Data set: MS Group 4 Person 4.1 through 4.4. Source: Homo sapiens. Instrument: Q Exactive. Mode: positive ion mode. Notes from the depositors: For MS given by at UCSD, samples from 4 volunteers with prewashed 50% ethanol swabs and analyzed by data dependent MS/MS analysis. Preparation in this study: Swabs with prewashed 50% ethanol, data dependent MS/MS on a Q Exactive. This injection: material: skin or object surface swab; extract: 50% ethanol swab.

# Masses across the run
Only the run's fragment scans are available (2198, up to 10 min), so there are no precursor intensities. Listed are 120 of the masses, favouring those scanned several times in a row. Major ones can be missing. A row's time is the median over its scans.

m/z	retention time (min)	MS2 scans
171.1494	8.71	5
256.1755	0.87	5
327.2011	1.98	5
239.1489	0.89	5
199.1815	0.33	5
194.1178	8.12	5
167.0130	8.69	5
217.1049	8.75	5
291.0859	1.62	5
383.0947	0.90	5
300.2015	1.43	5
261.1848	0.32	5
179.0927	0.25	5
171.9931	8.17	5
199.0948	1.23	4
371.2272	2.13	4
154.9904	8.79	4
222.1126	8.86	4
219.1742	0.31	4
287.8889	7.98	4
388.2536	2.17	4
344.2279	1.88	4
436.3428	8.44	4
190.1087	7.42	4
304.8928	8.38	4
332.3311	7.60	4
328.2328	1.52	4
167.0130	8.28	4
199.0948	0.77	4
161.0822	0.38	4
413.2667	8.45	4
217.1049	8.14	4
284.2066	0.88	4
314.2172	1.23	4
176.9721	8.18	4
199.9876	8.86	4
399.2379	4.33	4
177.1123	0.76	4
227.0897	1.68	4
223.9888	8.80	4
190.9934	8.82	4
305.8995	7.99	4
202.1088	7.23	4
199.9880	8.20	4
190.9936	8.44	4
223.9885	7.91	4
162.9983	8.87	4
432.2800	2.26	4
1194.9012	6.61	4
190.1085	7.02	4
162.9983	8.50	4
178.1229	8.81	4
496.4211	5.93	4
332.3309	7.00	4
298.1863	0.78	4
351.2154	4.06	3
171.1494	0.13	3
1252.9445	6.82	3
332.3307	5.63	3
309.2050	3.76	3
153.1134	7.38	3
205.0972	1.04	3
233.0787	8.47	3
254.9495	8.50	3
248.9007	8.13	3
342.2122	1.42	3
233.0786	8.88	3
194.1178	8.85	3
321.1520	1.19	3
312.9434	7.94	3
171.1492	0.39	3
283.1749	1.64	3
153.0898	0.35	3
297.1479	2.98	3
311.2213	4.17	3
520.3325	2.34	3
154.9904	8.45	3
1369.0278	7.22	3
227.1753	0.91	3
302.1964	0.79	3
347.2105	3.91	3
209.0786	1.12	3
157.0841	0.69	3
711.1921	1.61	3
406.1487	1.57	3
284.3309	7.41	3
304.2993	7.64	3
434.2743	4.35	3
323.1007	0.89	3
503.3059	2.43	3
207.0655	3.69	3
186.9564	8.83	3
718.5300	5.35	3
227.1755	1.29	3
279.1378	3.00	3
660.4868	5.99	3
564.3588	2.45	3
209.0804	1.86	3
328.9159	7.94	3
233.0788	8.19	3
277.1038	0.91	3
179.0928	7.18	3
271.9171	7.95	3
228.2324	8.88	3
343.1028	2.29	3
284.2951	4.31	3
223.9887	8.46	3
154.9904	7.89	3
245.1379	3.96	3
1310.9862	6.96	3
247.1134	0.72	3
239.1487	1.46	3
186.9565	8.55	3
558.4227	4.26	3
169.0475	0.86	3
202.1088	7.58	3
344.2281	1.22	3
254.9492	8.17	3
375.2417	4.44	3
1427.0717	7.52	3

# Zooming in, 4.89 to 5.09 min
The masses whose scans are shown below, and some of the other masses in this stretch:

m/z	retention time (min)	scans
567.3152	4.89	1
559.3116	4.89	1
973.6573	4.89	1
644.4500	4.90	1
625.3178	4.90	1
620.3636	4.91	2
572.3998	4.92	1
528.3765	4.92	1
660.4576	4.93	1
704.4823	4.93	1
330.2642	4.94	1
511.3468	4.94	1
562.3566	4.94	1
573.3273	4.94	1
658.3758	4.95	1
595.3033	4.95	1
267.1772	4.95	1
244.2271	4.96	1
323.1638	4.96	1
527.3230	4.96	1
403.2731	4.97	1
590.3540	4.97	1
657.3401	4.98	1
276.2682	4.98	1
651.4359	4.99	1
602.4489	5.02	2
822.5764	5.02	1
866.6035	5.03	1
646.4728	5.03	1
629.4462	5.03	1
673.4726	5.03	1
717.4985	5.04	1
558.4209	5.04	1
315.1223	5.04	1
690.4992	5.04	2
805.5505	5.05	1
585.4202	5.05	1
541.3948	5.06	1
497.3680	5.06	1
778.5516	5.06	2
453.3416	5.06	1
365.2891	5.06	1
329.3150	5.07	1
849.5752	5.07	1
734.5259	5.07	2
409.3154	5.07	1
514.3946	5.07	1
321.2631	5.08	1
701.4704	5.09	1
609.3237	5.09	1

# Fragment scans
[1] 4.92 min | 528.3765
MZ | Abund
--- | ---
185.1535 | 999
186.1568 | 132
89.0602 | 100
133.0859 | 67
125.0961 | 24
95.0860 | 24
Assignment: [M+NH4]+ of C25H50O10; best candidate, uncertain: CCCCCCCCC(=O)OCCOCCOCCOCCOCCOCCOCCOCCO. Estimated probability 0.62. Class: Fatty Acyls.
Annotated peaks:
  m/z 89.0602 C4H9O2+
  m/z 185.1535 C11H21O2+
Candidates for C25H50O10 [M+NH4]+, with the chance of each:
  CCCCCCCCC(=O)OCCOCCOCCOCCOCCOCCOCCOCCO: 0.62
  none of these: 0.38

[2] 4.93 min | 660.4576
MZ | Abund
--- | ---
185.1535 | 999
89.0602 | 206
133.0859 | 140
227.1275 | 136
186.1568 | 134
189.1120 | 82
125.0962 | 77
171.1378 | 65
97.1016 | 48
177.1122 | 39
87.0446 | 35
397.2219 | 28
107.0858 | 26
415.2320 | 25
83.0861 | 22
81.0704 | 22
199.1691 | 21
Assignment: Fragments with one fitting formula: 89.0602 C4H9O2+. Candidate ion formulas, none certain: C35H67NO8P+, score 0.49.

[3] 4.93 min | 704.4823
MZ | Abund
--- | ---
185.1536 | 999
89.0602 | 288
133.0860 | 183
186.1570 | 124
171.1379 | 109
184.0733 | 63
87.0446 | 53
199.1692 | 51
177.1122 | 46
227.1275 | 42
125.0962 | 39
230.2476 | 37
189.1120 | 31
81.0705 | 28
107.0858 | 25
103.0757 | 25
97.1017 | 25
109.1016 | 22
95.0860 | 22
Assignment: [M+NH4]+ of C33H66O14; best candidate, uncertain: CCCCCCCCC(=O)OCCOCCOCCOCCOCCOCCOCCOCCOCCOCCOCCOCCO. A better scan would help confirm this. Estimated probability 0.53.
Annotated peaks:
  m/z 87.0446 C4H7O2+
  m/z 89.0602 C4H9O2+
  m/z 171.1379 C10H19O2+
  m/z 185.1536 C11H21O2+
  m/z 199.1692 C12H23O2+
  m/z 227.1275 C12H19O4+
Candidates for C33H66O14 [M+NH4]+, with the chance of each:
  CCCCCCCCC(=O)OCCOCCOCCOCCOCCOCCOCCOCCOCCOCCOCCOCCO: 0.53
  none of these: 0.47

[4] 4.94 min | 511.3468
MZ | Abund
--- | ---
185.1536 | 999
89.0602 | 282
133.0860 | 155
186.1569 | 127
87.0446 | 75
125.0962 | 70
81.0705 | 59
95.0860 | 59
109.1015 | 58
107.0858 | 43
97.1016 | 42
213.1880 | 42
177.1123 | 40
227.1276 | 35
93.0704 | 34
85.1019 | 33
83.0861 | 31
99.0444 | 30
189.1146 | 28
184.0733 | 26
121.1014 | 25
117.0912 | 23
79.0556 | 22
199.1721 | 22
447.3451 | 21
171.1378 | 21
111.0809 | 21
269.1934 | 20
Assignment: Appears at about the same time as scan 1, and the two masses fit one molecule, C25H50O10, as [M+NH4]+ there and [M+H]+ here. So this ion is probably C25H51O10+.
Annotated peaks:
  m/z 81.0705 C6H9+
  m/z 87.0446 C4H7O2+
  m/z 89.0602 C4H9O2+
  m/z 95.0860 C7H11+
  m/z 97.1016 C7H13+
  m/z 107.0858 C8H11+
  m/z 109.1015 C8H13+
  m/z 125.0962 C8H13O+
  m/z 185.1536 C11H21O2+

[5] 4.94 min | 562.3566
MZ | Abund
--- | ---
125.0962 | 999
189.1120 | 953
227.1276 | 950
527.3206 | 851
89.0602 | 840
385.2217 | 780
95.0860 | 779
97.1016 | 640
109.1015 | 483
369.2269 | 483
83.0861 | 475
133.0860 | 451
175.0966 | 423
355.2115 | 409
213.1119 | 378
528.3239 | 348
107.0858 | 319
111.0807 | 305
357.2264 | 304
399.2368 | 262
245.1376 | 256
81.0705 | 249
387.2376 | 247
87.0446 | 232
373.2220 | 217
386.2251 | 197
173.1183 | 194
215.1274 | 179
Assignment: Best ion formula, uncertain: C28H52NO10+.
Annotated peaks:
  m/z 81.0705 C6H9+
  m/z 83.0861 C6H11+
  m/z 87.0446 C4H7O2+
  m/z 89.0602 C4H9O2+
  m/z 95.0860 C7H11+
  m/z 97.1016 C7H13+
  m/z 107.0858 C8H11+
  m/z 109.1015 C8H13+
  m/z 111.0807 C7H11O+
  m/z 125.0962 C8H13O+
  m/z 173.1183 C9H17O3+
  m/z 175.0966 C8H15O4+
  m/z 189.1120 C9H17O4+
  m/z 213.1119 C11H17O4+
  m/z 215.1274 C11H19O4+
  m/z 227.1276 C12H19O4+
  m/z 245.1376 C12H21O5+
  m/z 355.2115 C19H31O6+
  m/z 357.2264 C19H33O6+
  m/z 369.2269 C20H33O6+ (C8H19NO4 lost)
  m/z 373.2220 C19H33O7+ (C9H19NO3 lost)
  m/z 385.2217 C20H33O7+ (C8H19NO3 lost)
  m/z 387.2376 C20H35O7+ (C8H17NO3 lost)
  m/z 399.2368 C21H35O7+ (C7H17NO3 lost)
  m/z 527.3206 C28H47O9+ (H2O + NH3 lost)

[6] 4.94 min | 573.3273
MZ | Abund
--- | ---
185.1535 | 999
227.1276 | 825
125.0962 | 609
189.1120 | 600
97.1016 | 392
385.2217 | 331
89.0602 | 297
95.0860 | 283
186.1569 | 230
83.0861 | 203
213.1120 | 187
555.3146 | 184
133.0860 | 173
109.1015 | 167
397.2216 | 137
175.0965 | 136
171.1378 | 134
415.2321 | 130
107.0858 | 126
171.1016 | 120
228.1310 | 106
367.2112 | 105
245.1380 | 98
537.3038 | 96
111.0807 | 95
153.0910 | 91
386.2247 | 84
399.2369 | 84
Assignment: Candidate ion formulas, none certain: C29H49O11+, score 0.63. If C29H49O11+: assigned ions: 555.3146 C29H47O10+, 537.3038 C29H45O9+, 415.2321 C21H35O8+, 399.2369 C21H35O7+, 397.2216 C21H33O7+, 385.2217 C20H33O7+, 367.2112 C20H31O6+, 245.1380 C12H21O5+, 227.1276 C12H19O4+, 213.1120 C11H17O4+, 189.1120 C9H17O4+, 185.1535 C11H21O2+, 175.0965 C8H15O4+, 171.1378 C10H19O2+, 171.1016 C9H15O3+, 153.0910 C9H13O2+, 125.0962 C8H13O+, 111.0807 C7H11O+, 109.1015 C8H13+, 107.0858 C8H11+, 97.1016 C7H13+, 95.0860 C7H11+, 89.0602 C4H9O2+, 83.0861 C6H11+.

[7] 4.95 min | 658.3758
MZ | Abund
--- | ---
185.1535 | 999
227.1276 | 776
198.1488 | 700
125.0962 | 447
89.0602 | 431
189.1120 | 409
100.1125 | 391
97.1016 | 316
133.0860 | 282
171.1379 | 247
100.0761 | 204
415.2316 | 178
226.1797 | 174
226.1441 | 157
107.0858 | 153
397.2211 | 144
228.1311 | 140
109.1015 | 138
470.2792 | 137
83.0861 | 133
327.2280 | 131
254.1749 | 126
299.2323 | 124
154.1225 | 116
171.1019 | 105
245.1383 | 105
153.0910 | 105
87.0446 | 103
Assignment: Fragments with one fitting formula: 109.1015 C8H13+, 107.0858 C8H11+, 100.1125 C6H14N+, 100.0761 C5H10NO+, 97.1016 C7H13+, 89.0602 C4H9O2+, 87.0446 C4H7O2+, 83.0861 C6H11+. Candidate ion formulas, none certain: C33H56NO12+, score 0.46.

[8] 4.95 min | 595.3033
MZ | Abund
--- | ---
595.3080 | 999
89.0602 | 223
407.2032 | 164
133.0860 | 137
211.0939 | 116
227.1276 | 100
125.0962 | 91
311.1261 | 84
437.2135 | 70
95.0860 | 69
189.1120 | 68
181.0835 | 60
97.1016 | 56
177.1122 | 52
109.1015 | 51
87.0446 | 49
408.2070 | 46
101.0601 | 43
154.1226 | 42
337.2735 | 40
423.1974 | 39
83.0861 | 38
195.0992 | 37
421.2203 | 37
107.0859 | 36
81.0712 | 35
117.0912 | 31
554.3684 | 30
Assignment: Fragments with one fitting formula: 109.1015 C8H13+, 107.0859 C8H11+, 101.0601 C5H9O2+, 97.1016 C7H13+, 95.0860 C7H11+, 89.0602 C4H9O2+, 87.0446 C4H7O2+, 83.0861 C6H11+.

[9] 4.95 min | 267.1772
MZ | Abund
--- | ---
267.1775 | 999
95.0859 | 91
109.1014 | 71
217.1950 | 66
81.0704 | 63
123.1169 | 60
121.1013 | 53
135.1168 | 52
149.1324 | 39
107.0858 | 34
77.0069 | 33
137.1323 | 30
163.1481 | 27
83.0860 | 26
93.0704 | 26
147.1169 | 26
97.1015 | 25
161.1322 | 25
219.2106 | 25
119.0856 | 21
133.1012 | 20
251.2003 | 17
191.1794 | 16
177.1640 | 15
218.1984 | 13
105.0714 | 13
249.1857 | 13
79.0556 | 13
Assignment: Best ion formula, uncertain: C16H27OS+. Estimated probability 0.82.
Annotated peaks:
  m/z 81.0704 C6H9+ (C10H18OS lost)
  m/z 83.0860 C6H11+ (C10H16OS lost)
  m/z 93.0704 C7H9+ (C9H18OS lost)
  m/z 95.0859 C7H11+ (C9H16OS lost)
  m/z 97.1015 C7H13+ (C9H14OS lost)
  m/z 107.0858 C8H11+ (C8H16OS lost)
  m/z 109.1014 C8H13+ (C8H14OS lost)
  m/z 119.0856 C9H11+ (C7H16OS lost)
  m/z 121.1013 C9H13+ (C7H14OS lost)
  m/z 123.1169 C9H15+ (C7H12OS lost)
  m/z 135.1168 C10H15+ (C6H12OS lost)
  m/z 137.1323 C10H17+ (C6H10OS lost)
  m/z 147.1169 C11H15+ (C5H12OS lost)
  m/z 149.1324 C11H17+ (C5H10OS lost)
  m/z 161.1322 C12H17+ (C4H10OS lost)
  m/z 163.1481 C12H19+ (C4H8OS lost)
  m/z 177.1640 C13H21+ (C3H6OS lost)
  m/z 191.1794 C14H23+ (C2H4OS lost)
  m/z 217.1950 C16H25+ (H2OS lost)
  m/z 219.2106 C16H27+ (OS lost)
  m/z 267.1775 C16H27OS+ (precursor)

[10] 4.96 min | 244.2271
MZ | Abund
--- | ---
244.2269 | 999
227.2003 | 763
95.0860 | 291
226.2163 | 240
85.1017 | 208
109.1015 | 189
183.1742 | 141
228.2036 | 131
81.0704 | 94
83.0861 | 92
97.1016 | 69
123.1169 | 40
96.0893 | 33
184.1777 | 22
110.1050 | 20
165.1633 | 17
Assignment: [M+H]+ of C14H29NO2; a weak lead is N-lauroylethanolamine, CCCCCCCCCCCC(=O)NCCO or something close to it. Estimated probability 0.52. Class: Organonitrogen compounds.
Annotated peaks:
  m/z 81.0704 C6H9+
  m/z 83.0861 C6H11+ (C8H19NO2 lost)
  m/z 85.1017 C6H13+ (C8H17NO2 lost)
  m/z 95.0860 C7H11+
  m/z 97.1016 C7H13+ (C7H17NO2 lost)
  m/z 109.1015 C8H13+
  m/z 123.1169 C9H15+
  m/z 183.1742 C12H23O+ (C2H7NO lost)
  m/z 226.2163 C14H28NO+ (H2O lost)
  m/z 227.2003 C14H27O2+ (NH3 lost)
  m/z 244.2269 C14H30NO2+ (precursor)

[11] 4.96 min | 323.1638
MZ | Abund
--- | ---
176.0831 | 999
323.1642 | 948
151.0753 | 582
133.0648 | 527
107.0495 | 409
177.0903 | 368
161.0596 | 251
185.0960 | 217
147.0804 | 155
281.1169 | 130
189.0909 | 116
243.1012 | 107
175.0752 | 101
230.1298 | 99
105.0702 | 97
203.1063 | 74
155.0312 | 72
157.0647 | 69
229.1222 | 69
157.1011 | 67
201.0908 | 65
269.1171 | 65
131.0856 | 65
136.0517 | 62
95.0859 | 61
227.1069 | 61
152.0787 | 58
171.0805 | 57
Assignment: Precursor ion composition C21H23O3+; no structure assigned.
Annotated peaks:
  m/z 95.0859 C7H11+
  m/z 105.0702 C8H9+
  m/z 107.0495 C7H7O+
  m/z 131.0856 C10H11+ (C11H12O3 lost)
  m/z 133.0648 C9H9O+ (C12H14O2 lost)
  m/z 147.0804 C10H11O+ (C11H12O2 lost)
  m/z 151.0753 C9H11O2+ (C12H12O lost)
  m/z 157.0647 C11H9O+ (C10H14O2 lost)
  m/z 157.1011 C12H13+ (C9H10O3 lost)
  m/z 161.0596 C10H9O2+ (C11H14O lost)
  m/z 171.0805 C12H11O+ (C9H12O2 lost)
  m/z 175.0752 C11H11O2+ (C10H12O lost)
  m/z 176.0831 C11H12O2+•
  m/z 177.0903 C11H13O2+ (C10H10O lost)
  m/z 185.0960 C13H13O+ (C8H10O2 lost)
  m/z 189.0909 C12H13O2+ (C9H10O lost)
  m/z 201.0908 C13H13O2+ (C8H10O lost)
  m/z 203.1063 C13H15O2+ (C8H8O lost)
  m/z 227.1069 C15H15O2+ (C6H8O lost)
  m/z 229.1222 C15H17O2+ (C6H6O lost)
  m/z 243.1012 C15H15O3+ (C6H8 lost)
  m/z 269.1171 C17H17O3+ (C4H6 lost)
  m/z 281.1169 C18H17O3+ (C3H6 lost)
  m/z 323.1642 C21H23O3+ (precursor)

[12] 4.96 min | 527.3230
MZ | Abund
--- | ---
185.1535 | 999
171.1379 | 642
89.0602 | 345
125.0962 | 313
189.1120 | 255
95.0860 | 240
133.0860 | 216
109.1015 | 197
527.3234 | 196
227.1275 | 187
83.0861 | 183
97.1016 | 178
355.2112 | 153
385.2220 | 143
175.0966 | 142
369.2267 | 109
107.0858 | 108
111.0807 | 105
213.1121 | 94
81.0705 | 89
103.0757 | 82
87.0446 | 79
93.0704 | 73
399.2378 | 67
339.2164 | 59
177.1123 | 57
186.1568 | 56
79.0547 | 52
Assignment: Fragments with one fitting formula: 109.1015 C8H13+, 107.0858 C8H11+, 97.1016 C7H13+, 95.0860 C7H11+, 93.0704 C7H9+, 89.0602 C4H9O2+, 87.0446 C4H7O2+, 83.0861 C6H11+, 81.0705 C6H9+, 79.0547 C6H7+. Candidate ion formulas, none certain: C28H47O9+, score 0.48.

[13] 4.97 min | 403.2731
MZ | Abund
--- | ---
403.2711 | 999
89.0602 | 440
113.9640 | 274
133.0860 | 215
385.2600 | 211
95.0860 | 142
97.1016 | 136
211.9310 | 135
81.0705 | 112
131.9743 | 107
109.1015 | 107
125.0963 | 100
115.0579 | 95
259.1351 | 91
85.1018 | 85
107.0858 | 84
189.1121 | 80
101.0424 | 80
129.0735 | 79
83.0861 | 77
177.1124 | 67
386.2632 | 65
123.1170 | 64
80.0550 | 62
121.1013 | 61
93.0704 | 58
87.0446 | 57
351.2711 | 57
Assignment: Fragments with one fitting formula: 123.1170 C9H15+, 121.1013 C9H13+, 109.1015 C8H13+, 107.0858 C8H11+, 97.1016 C7H13+, 95.0860 C7H11+, 93.0704 C7H9+, 89.0602 C4H9O2+, 87.0446 C4H7O2+, 85.1018 C6H13+, 83.0861 C6H11+, 81.0705 C6H9+.

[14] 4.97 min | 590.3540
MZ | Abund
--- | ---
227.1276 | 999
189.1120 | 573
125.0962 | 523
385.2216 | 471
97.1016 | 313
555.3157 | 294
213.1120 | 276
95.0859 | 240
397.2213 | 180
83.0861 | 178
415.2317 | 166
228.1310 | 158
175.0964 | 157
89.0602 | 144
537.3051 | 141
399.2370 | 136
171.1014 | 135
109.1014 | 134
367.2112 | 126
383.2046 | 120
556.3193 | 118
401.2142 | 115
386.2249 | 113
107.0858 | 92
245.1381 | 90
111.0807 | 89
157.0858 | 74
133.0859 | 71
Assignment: Neutral losses: H2O + NH3 to 555.3157. Fragments with one fitting formula: 109.1014 C8H13+, 107.0858 C8H11+, 97.1016 C7H13+, 95.0859 C7H11+, 89.0602 C4H9O2+, 83.0861 C6H11+. Candidate ion formulas, none certain: C29H52NO11+, score 0.40.

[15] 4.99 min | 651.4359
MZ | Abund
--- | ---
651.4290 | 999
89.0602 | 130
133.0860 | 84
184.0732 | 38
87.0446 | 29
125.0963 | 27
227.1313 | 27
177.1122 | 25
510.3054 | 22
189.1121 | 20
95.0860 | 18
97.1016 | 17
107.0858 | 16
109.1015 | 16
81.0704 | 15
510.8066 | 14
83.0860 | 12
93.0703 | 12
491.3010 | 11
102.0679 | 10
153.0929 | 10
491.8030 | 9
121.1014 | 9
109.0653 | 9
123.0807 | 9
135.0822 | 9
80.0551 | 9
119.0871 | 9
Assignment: Appears at about the same time as scan 3, and together they fit one molecule, C33H66O14, as [M+NH4]+ there and [M+H-2H2O]+ here. From this scan alone: Fragments with one fitting formula: 121.1014 C9H13+, 109.1015 C8H13+, 109.0653 C7H9O+, 107.0858 C8H11+, 97.1016 C7H13+, 95.0860 C7H11+, 93.0703 C7H9+, 89.0602 C4H9O2+, 87.0446 C4H7O2+, 83.0860 C6H11+, 81.0704 C6H9+.

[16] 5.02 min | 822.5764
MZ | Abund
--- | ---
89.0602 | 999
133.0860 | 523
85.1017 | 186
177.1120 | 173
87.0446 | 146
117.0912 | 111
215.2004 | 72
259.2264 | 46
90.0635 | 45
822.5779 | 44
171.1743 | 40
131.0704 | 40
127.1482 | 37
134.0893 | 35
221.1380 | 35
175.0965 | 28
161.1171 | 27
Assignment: [M+NH4]+ of C39H80O16; a weak lead is CCCCCCCCCOCCOCCOCCOCCOCCOCCOCCOCCOCCOCCOCCOCCOCCOCCOCCO or something close to it. Estimated probability 0.50. Class: Organooxygen compounds.
Annotated peaks:
  m/z 85.1017 C6H13+
  m/z 87.0446 C4H7O2+
  m/z 89.0602 C4H9O2+
  m/z 117.0912 C6H13O2+
  m/z 215.2004 C13H27O2+
  m/z 259.2264 C15H31O3+
  m/z 822.5779 C39H84NO16+ (precursor)
Candidates for C39H80O16 [M+NH4]+, with the chance of each:
  CCCCCCCCCOCCOCCOCCOCCOCCOCCOCCOCCOCCOCCOCCOCCOCCOCCOCCO: 0.34
  CCCCCCC(C)COCCOCCOCCOCCOCCOCCOCCOCCOCCOCCOCCOCCOCCOCCOCCO (in silico): 0.03
  none of these: 0.63

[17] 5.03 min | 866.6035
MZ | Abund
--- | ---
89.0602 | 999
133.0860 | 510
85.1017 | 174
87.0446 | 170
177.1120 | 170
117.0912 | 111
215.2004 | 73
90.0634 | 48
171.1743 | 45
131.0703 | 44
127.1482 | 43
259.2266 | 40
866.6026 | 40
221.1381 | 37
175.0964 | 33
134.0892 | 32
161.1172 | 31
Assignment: [M+NH4]+ of C41H84O17; a weak lead is CCCCCCCCCOCCOCCOCCOCCOCCOCCOCCOCCOCCOCCOCCOCCOCCOCCOCCOCCO or something close to it. Estimated probability 0.51.
Annotated peaks:
  m/z 85.1017 C6H13+
  m/z 87.0446 C4H7O2+
  m/z 89.0602 C4H9O2+
  m/z 117.0912 C6H13O2+
  m/z 127.1482 C9H19+
  m/z 131.0703 C6H11O3+
  m/z 171.1743 C11H23O+
  m/z 215.2004 C13H27O2+
  m/z 259.2266 C15H31O3+
  m/z 866.6026 C41H88NO17+ (precursor)
Candidates for C41H84O17 [M+NH4]+, with the chance of each:
  CCCCCCCCCOCCOCCOCCOCCOCCOCCOCCOCCOCCOCCOCCOCCOCCOCCOCCOCCO: 0.41
  none of these: 0.59

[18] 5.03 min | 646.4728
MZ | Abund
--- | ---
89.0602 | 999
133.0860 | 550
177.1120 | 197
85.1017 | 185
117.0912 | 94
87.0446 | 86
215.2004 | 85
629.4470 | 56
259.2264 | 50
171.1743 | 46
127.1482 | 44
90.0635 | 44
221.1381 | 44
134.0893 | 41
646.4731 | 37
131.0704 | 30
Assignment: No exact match. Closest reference: Polidocanol, CCCCCCCCCCCCOCCOCCOCCOCCOCCOCCOCCOCCOCCO ([M+NH4]+ 600.4681), shifted by +46.0055 (+CH2O2). 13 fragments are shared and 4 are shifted. So [M+NH4]+ of C31H64O12. The formula is firmer than the structure.
Annotated peaks:
  m/z 85.1017 C6H13+
  m/z 87.0446 C4H7O2+
  m/z 89.0602 C4H9O2+
  m/z 117.0912 C6H13O2+
  m/z 127.1482 C9H19+
  m/z 131.0704 C6H11O3+
  m/z 215.2004 C13H27O2+
  m/z 221.1381 C10H21O5+
  m/z 259.2264 C15H31O3+
  m/z 629.4470 C31H65O12+ (NH3 lost)
  m/z 646.4731 C31H68NO12+ (precursor)

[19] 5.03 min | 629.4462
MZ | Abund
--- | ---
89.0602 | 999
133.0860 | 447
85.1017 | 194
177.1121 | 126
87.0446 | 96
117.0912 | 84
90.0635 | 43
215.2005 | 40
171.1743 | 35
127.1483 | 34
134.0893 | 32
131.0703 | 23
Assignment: Elutes with scan 18, and together they fit one molecule, C31H64O12, as [M+NH4]+ there and [M+H]+ here. [M+H]+ of C31H64O12; a weak lead is CCCCCCCCCOCCOCCOCCOCCOCCOCCOCCOCCOCCOCCOCCO or something close to it. Estimated probability 0.52.
Annotated peaks:
  m/z 85.1017 C6H13+
  m/z 87.0446 C4H7O2+
  m/z 89.0602 C4H9O2+
  m/z 117.0912 C6H13O2+
Candidates for C31H64O12 [M+H]+, with the chance of each:
  CCCCCCCCCOCCOCCOCCOCCOCCOCCOCCOCCOCCOCCOCCO: 0.38
  none of these: 0.62

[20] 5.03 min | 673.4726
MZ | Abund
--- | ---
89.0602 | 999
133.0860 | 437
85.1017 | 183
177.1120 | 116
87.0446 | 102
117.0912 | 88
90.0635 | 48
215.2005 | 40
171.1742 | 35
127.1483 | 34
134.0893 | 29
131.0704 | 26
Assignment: [M+H]+ of C33H68O13; a weak lead is CCCCCCCCCOCCOCCOCCOCCOCCOCCOCCOCCOCCOCCOCCOCCO or something close to it. Estimated probability 0.50.
Annotated peaks:
  m/z 85.1017 C6H13+
  m/z 87.0446 C4H7O2+
  m/z 89.0602 C4H9O2+
  m/z 117.0912 C6H13O2+
Candidates for C33H68O13 [M+H]+, with the chance of each:
  CCCCCCCCCOCCOCCOCCOCCOCCOCCOCCOCCOCCOCCOCCOCCO: 0.41
  none of these: 0.59

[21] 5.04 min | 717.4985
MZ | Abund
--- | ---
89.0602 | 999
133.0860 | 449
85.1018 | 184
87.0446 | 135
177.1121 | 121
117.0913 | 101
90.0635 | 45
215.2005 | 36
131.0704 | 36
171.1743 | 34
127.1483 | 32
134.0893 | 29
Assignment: [M+H]+ of C35H72O14; best candidate, uncertain: CCCCCCCCCOCCOCCOCCOCCOCCOCCOCCOCCOCCOCCOCCOCCOCCO. Estimated probability 0.52.
Annotated peaks:
  m/z 85.1018 C6H13+
  m/z 87.0446 C4H7O2+
  m/z 89.0602 C4H9O2+
  m/z 117.0913 C6H13O2+
Candidates for C35H72O14 [M+H]+, with the chance of each:
  CCCCCCCCCOCCOCCOCCOCCOCCOCCOCCOCCOCCOCCOCCOCCOCCO: 0.52
  none of these: 0.48

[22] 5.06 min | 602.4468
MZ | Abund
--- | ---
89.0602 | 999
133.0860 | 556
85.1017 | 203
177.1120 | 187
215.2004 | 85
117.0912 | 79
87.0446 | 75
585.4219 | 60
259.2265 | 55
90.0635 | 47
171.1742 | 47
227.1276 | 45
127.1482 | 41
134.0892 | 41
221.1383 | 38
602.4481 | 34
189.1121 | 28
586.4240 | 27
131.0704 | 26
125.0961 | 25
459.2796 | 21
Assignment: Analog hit: Polidocanol | CCCCCCCCCCCCOCCOCCOCCOCCOCCOCCOCCOCCOCCO | [M+NH4]+ | delta +1.9793 | +O -CH2. (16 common, 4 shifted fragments) Formula C29H60O11, [M+NH4]+. The formula is firmer than the structure.
Annotated peaks:
  m/z 85.1017 C6H13+
  m/z 87.0446 C4H7O2+
  m/z 89.0602 C4H9O2+
  m/z 117.0912 C6H13O2+
  m/z 127.1482 C9H19+
  m/z 131.0704 C6H11O3+
  m/z 171.1742 C11H23O+
  m/z 215.2004 C13H27O2+
  m/z 221.1383 C10H21O5+
  m/z 259.2265 C15H31O3+
  m/z 585.4219 C29H61O11+ (NH3 lost)
  m/z 602.4481 C29H64NO11+ (precursor)

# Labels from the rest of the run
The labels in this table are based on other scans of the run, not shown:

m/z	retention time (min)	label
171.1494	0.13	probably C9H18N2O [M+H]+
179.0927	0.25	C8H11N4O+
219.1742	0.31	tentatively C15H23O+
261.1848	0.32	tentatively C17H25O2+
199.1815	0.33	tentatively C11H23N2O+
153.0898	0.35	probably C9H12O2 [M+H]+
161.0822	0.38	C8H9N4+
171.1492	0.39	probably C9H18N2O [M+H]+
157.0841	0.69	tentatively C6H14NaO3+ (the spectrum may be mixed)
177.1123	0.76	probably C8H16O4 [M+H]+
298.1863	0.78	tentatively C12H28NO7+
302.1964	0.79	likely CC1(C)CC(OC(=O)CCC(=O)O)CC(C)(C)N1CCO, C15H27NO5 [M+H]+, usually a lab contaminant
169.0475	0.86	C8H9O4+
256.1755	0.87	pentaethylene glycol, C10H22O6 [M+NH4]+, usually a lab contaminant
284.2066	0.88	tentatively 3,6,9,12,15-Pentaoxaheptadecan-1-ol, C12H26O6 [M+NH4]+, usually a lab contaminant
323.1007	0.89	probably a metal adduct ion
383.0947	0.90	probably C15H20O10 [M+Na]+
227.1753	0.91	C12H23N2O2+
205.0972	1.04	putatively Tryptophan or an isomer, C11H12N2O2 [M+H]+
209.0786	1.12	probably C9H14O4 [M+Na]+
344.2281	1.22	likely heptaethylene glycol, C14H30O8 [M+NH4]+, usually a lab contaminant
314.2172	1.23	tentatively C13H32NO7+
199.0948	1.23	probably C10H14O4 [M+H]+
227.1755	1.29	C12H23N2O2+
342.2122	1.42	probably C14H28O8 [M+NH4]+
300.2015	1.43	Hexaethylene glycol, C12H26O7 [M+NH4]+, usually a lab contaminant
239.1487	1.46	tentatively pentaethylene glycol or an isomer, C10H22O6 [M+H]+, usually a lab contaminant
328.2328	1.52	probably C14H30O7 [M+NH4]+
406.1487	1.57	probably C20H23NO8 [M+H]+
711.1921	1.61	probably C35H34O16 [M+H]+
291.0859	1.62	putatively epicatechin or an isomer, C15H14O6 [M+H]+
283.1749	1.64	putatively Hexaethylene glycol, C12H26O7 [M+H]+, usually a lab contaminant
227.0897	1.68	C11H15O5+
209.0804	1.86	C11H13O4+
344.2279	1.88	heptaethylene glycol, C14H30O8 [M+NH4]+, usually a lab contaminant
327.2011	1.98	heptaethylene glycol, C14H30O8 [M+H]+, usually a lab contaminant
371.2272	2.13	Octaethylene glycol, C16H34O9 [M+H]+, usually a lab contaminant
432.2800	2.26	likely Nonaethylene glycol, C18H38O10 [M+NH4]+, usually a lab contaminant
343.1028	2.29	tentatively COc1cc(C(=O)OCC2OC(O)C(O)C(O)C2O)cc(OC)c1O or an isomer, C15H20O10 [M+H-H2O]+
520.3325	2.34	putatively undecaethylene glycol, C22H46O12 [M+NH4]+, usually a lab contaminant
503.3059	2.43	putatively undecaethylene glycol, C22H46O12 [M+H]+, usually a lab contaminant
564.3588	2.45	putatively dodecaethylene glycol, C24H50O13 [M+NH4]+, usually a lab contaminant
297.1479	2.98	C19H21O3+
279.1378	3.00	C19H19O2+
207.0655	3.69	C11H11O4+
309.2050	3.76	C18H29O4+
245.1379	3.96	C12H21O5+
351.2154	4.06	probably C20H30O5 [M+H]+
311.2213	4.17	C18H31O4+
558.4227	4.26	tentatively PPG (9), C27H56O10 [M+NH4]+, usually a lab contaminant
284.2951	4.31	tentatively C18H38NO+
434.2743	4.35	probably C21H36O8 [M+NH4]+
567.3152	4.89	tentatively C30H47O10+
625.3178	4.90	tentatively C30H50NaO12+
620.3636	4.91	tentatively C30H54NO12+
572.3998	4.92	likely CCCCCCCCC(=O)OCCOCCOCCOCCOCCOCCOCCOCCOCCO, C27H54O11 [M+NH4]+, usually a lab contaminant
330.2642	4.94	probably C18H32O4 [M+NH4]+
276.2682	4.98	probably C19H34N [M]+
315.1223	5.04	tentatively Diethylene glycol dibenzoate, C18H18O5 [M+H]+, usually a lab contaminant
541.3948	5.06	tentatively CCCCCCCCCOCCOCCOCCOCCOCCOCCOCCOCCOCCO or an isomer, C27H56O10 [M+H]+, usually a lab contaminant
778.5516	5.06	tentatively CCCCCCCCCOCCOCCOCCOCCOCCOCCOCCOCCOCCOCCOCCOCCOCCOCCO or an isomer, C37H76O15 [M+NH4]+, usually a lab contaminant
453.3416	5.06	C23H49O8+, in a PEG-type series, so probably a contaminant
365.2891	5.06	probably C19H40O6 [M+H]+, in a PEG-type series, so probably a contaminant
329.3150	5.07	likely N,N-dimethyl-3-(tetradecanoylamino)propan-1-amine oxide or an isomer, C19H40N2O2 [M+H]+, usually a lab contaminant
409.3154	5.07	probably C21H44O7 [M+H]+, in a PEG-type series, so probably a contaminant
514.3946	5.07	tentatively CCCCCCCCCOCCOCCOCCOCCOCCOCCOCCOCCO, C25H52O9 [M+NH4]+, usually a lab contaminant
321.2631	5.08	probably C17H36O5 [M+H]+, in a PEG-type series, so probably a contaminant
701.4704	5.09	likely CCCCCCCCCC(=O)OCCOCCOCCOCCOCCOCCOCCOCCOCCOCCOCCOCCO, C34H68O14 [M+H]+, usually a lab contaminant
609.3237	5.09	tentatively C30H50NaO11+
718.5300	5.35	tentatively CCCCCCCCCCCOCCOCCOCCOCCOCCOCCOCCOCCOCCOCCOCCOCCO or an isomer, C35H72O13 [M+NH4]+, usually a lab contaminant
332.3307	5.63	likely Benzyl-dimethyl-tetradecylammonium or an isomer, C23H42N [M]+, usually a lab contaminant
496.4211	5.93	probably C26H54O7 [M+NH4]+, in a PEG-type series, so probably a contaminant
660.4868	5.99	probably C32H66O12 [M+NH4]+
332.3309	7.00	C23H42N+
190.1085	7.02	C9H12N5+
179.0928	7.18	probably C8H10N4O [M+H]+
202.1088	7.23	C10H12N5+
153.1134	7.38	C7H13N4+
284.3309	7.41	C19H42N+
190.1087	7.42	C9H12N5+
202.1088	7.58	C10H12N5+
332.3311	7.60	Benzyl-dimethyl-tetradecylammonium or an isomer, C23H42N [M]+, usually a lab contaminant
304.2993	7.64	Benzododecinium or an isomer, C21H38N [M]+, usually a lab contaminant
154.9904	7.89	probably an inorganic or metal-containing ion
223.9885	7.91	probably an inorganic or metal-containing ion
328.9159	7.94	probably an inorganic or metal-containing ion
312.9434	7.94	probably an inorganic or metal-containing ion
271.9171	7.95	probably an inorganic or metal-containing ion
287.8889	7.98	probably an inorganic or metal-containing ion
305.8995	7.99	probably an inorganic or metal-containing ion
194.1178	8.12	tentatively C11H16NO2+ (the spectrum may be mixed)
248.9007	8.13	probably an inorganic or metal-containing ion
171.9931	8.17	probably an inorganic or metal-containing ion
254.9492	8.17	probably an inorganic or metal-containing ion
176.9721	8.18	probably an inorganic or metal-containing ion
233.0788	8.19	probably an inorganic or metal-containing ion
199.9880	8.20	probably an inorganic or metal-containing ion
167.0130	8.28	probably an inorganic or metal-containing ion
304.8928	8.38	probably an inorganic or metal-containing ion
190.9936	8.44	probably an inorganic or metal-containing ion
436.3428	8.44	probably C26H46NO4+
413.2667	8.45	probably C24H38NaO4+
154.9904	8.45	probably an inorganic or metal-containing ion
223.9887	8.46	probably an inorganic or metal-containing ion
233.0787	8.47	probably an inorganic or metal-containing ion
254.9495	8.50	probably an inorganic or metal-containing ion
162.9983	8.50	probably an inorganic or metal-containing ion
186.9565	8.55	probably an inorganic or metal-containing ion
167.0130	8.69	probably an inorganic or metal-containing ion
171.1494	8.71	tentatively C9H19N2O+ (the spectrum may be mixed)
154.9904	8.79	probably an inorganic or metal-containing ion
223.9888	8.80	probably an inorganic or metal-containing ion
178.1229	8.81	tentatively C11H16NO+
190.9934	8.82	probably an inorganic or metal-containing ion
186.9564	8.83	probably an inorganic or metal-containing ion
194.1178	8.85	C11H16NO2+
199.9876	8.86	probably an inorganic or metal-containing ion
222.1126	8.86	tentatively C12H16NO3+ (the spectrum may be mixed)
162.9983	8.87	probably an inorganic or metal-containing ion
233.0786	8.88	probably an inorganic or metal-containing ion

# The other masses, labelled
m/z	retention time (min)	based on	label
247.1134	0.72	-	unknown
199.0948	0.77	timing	probably [M+Na]+ of the molecule that gives 177.1123 (C8H16O4)
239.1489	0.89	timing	probably [M+H]+ of the molecule that gives 256.1755 (pentaethylene glycol), usually a lab contaminant
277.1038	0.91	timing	probably [M+K]+ of the molecule that gives 256.1755 (pentaethylene glycol), usually a lab contaminant
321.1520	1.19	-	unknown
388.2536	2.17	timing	probably [M+NH4]+ of the molecule that gives 371.2272 (Octaethylene glycol), usually a lab contaminant
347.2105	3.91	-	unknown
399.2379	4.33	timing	probably [M+H-H2O]+ of the molecule that gives 434.2743 (C21H36O8)
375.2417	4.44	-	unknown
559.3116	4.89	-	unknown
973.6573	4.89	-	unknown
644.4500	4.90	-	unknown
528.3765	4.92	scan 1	tentatively CCCCCCCCC(=O)OCCOCCOCCOCCOCCOCCOCCOCCO, C25H50O10 [M+NH4]+, usually a lab contaminant
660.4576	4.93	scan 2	unknown
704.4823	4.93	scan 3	tentatively CCCCCCCCC(=O)OCCOCCOCCOCCOCCOCCOCCOCCOCCOCCOCCOCCO, C33H66O14 [M+NH4]+, usually a lab contaminant
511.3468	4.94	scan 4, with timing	probably [M+H]+ of the molecule that gives 528.3765 (tentatively CCCCCCCCC(=O)OCCOCCOCCOCCOCCOCCOCCOCCO), usually a lab contaminant
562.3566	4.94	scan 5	tentatively C28H52NO10+
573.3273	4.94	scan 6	unknown
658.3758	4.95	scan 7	unknown
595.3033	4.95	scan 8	unknown
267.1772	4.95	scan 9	tentatively C16H27OS+
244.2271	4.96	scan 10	tentatively N-lauroylethanolamine or an isomer, C14H29NO2 [M+H]+
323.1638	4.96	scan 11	C21H23O3+
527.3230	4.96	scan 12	unknown
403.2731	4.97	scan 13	unknown
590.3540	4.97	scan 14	unknown
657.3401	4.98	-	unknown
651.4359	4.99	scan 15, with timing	probably [M+H-2H2O]+ of the molecule that gives 704.4823 (C33H66O14), usually a lab contaminant
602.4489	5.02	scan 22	probably C29H60O11 [M+NH4]+, in a PEG-type series, so probably a contaminant
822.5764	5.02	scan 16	tentatively CCCCCCCCCOCCOCCOCCOCCOCCOCCOCCOCCOCCOCCOCCOCCOCCOCCOCCO or an isomer, C39H80O16 [M+NH4]+, usually a lab contaminant
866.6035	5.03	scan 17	tentatively CCCCCCCCCOCCOCCOCCOCCOCCOCCOCCOCCOCCOCCOCCOCCOCCOCCOCCOCCO or an isomer, C41H84O17 [M+NH4]+, usually a lab contaminant
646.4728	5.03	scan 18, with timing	probably [M+NH4]+ of the molecule that gives 629.4462 (tentatively CCCCCCCCCOCCOCCOCCOCCOCCOCCOCCOCCOCCOCCOCCO or an isomer), usually a lab contaminant
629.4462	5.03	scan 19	tentatively CCCCCCCCCOCCOCCOCCOCCOCCOCCOCCOCCOCCOCCOCCO or an isomer, C31H64O12 [M+H]+, usually a lab contaminant
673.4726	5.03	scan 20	tentatively CCCCCCCCCOCCOCCOCCOCCOCCOCCOCCOCCOCCOCCOCCOCCO or an isomer, C33H68O13 [M+H]+, usually a lab contaminant
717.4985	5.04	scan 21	tentatively CCCCCCCCCOCCOCCOCCOCCOCCOCCOCCOCCOCCOCCOCCOCCOCCO, C35H72O14 [M+H]+, usually a lab contaminant
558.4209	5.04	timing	probably [M+NH4]+ of the molecule that gives 541.3948 (tentatively CCCCCCCCCOCCOCCOCCOCCOCCOCCOCCOCCOCCO or an isomer), usually a lab contaminant
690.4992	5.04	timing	probably [M+NH4]+ of the molecule that gives 673.4726 (C33H68O13), usually a lab contaminant
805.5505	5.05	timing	probably [M+H]+ of the molecule that gives 822.5764 (C39H80O16), usually a lab contaminant
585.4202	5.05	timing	probably [M+H]+ of the molecule that gives 602.4489 (C29H60O11), in a PEG-type series, so probably a contaminant
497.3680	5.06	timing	probably [M+H]+ of the molecule that gives 514.3946 (tentatively CCCCCCCCCOCCOCCOCCOCCOCCOCCOCCOCCO), usually a lab contaminant
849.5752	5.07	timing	probably [M+H]+ of the molecule that gives 866.6035 (C41H84O17), usually a lab contaminant
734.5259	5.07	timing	probably [M+NH4]+ of the molecule that gives 717.4985 (C35H72O14), usually a lab contaminant
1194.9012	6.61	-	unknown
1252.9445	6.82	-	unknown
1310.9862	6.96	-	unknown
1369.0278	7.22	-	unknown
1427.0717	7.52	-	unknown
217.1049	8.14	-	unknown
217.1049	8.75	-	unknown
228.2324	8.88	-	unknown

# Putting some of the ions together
- At 0.76 min, 2 masses probably come from one molecule, C8H16O4: 177.1123 [M+H]+ and 199.0948 [M+Na]+.
- At 0.87 min, 3 masses probably come from one molecule, pentaethylene glycol (C10H22O6), usually a lab contaminant: 256.1755 [M+NH4]+, 239.1489 [M+H]+ and 277.1038 [M+K]+.
- At 2.13 min, 2 masses probably come from one molecule, Octaethylene glycol (C16H34O9), usually a lab contaminant: 371.2272 [M+H]+ and 388.2536 [M+NH4]+.
- At 4.35 min, 2 masses probably come from one molecule, C21H36O8: 434.2743 [M+NH4]+ and 399.2379 [M+H-H2O]+.
- At 4.92 min, 2 masses probably come from one molecule, tentatively CCCCCCCCC(=O)OCCOCCOCCOCCOCCOCCOCCOCCO (C25H50O10), usually a lab contaminant: 528.3765 [M+NH4]+ and 511.3468 [M+H]+.
- At 4.93 min, 2 masses probably come from one molecule, tentatively CCCCCCCCC(=O)OCCOCCOCCOCCOCCOCCOCCOCCOCCOCCOCCOCCO (C33H66O14), usually a lab contaminant: 704.4823 [M+NH4]+ and 651.4359 [M+H-2H2O]+.
- At 5.02 min, 2 masses probably come from one molecule, C29H60O11, in a PEG-type series, so probably a contaminant: 602.4489 [M+NH4]+ and 585.4202 [M+H]+.
- At 5.02 min, 2 masses probably come from one molecule, tentatively CCCCCCCCCOCCOCCOCCOCCOCCOCCOCCOCCOCCOCCOCCOCCOCCOCCOCCO or an isomer (C39H80O16), usually a lab contaminant: 822.5764 [M+NH4]+ and 805.5505 [M+H]+.
- At 5.03 min, 2 masses probably come from one molecule, tentatively CCCCCCCCCOCCOCCOCCOCCOCCOCCOCCOCCOCCOCCOCCOCCOCCOCCOCCOCCO or an isomer (C41H84O17), usually a lab contaminant: 866.6035 [M+NH4]+ and 849.5752 [M+H]+.
- At 5.03 min, 2 masses probably come from one molecule, tentatively CCCCCCCCCOCCOCCOCCOCCOCCOCCOCCOCCOCCOCCOCCO or an isomer (C31H64O12), usually a lab contaminant: 629.4462 [M+H]+ and 646.4728 [M+NH4]+.
- At 5.03 min, 2 masses probably come from one molecule, tentatively CCCCCCCCCOCCOCCOCCOCCOCCOCCOCCOCCOCCOCCOCCOCCO or an isomer (C33H68O13), usually a lab contaminant: 673.4726 [M+H]+ and 690.4992 [M+NH4]+.
- At 5.04 min, 2 masses probably come from one molecule, tentatively CCCCCCCCCOCCOCCOCCOCCOCCOCCOCCOCCOCCOCCOCCOCCOCCO (C35H72O14), usually a lab contaminant: 717.4985 [M+H]+ and 734.5259 [M+NH4]+.
- At 5.06 min, 2 masses probably come from one molecule, tentatively CCCCCCCCCOCCOCCOCCOCCOCCOCCOCCOCCOCCO or an isomer (C27H56O10), usually a lab contaminant: 541.3948 [M+H]+ and 558.4209 [M+NH4]+.
- At 5.07 min, 2 masses probably come from one molecule, tentatively CCCCCCCCCOCCOCCOCCOCCOCCOCCOCCOCCO (C25H52O9), usually a lab contaminant: 514.3946 [M+NH4]+ and 497.3680 [M+H]+.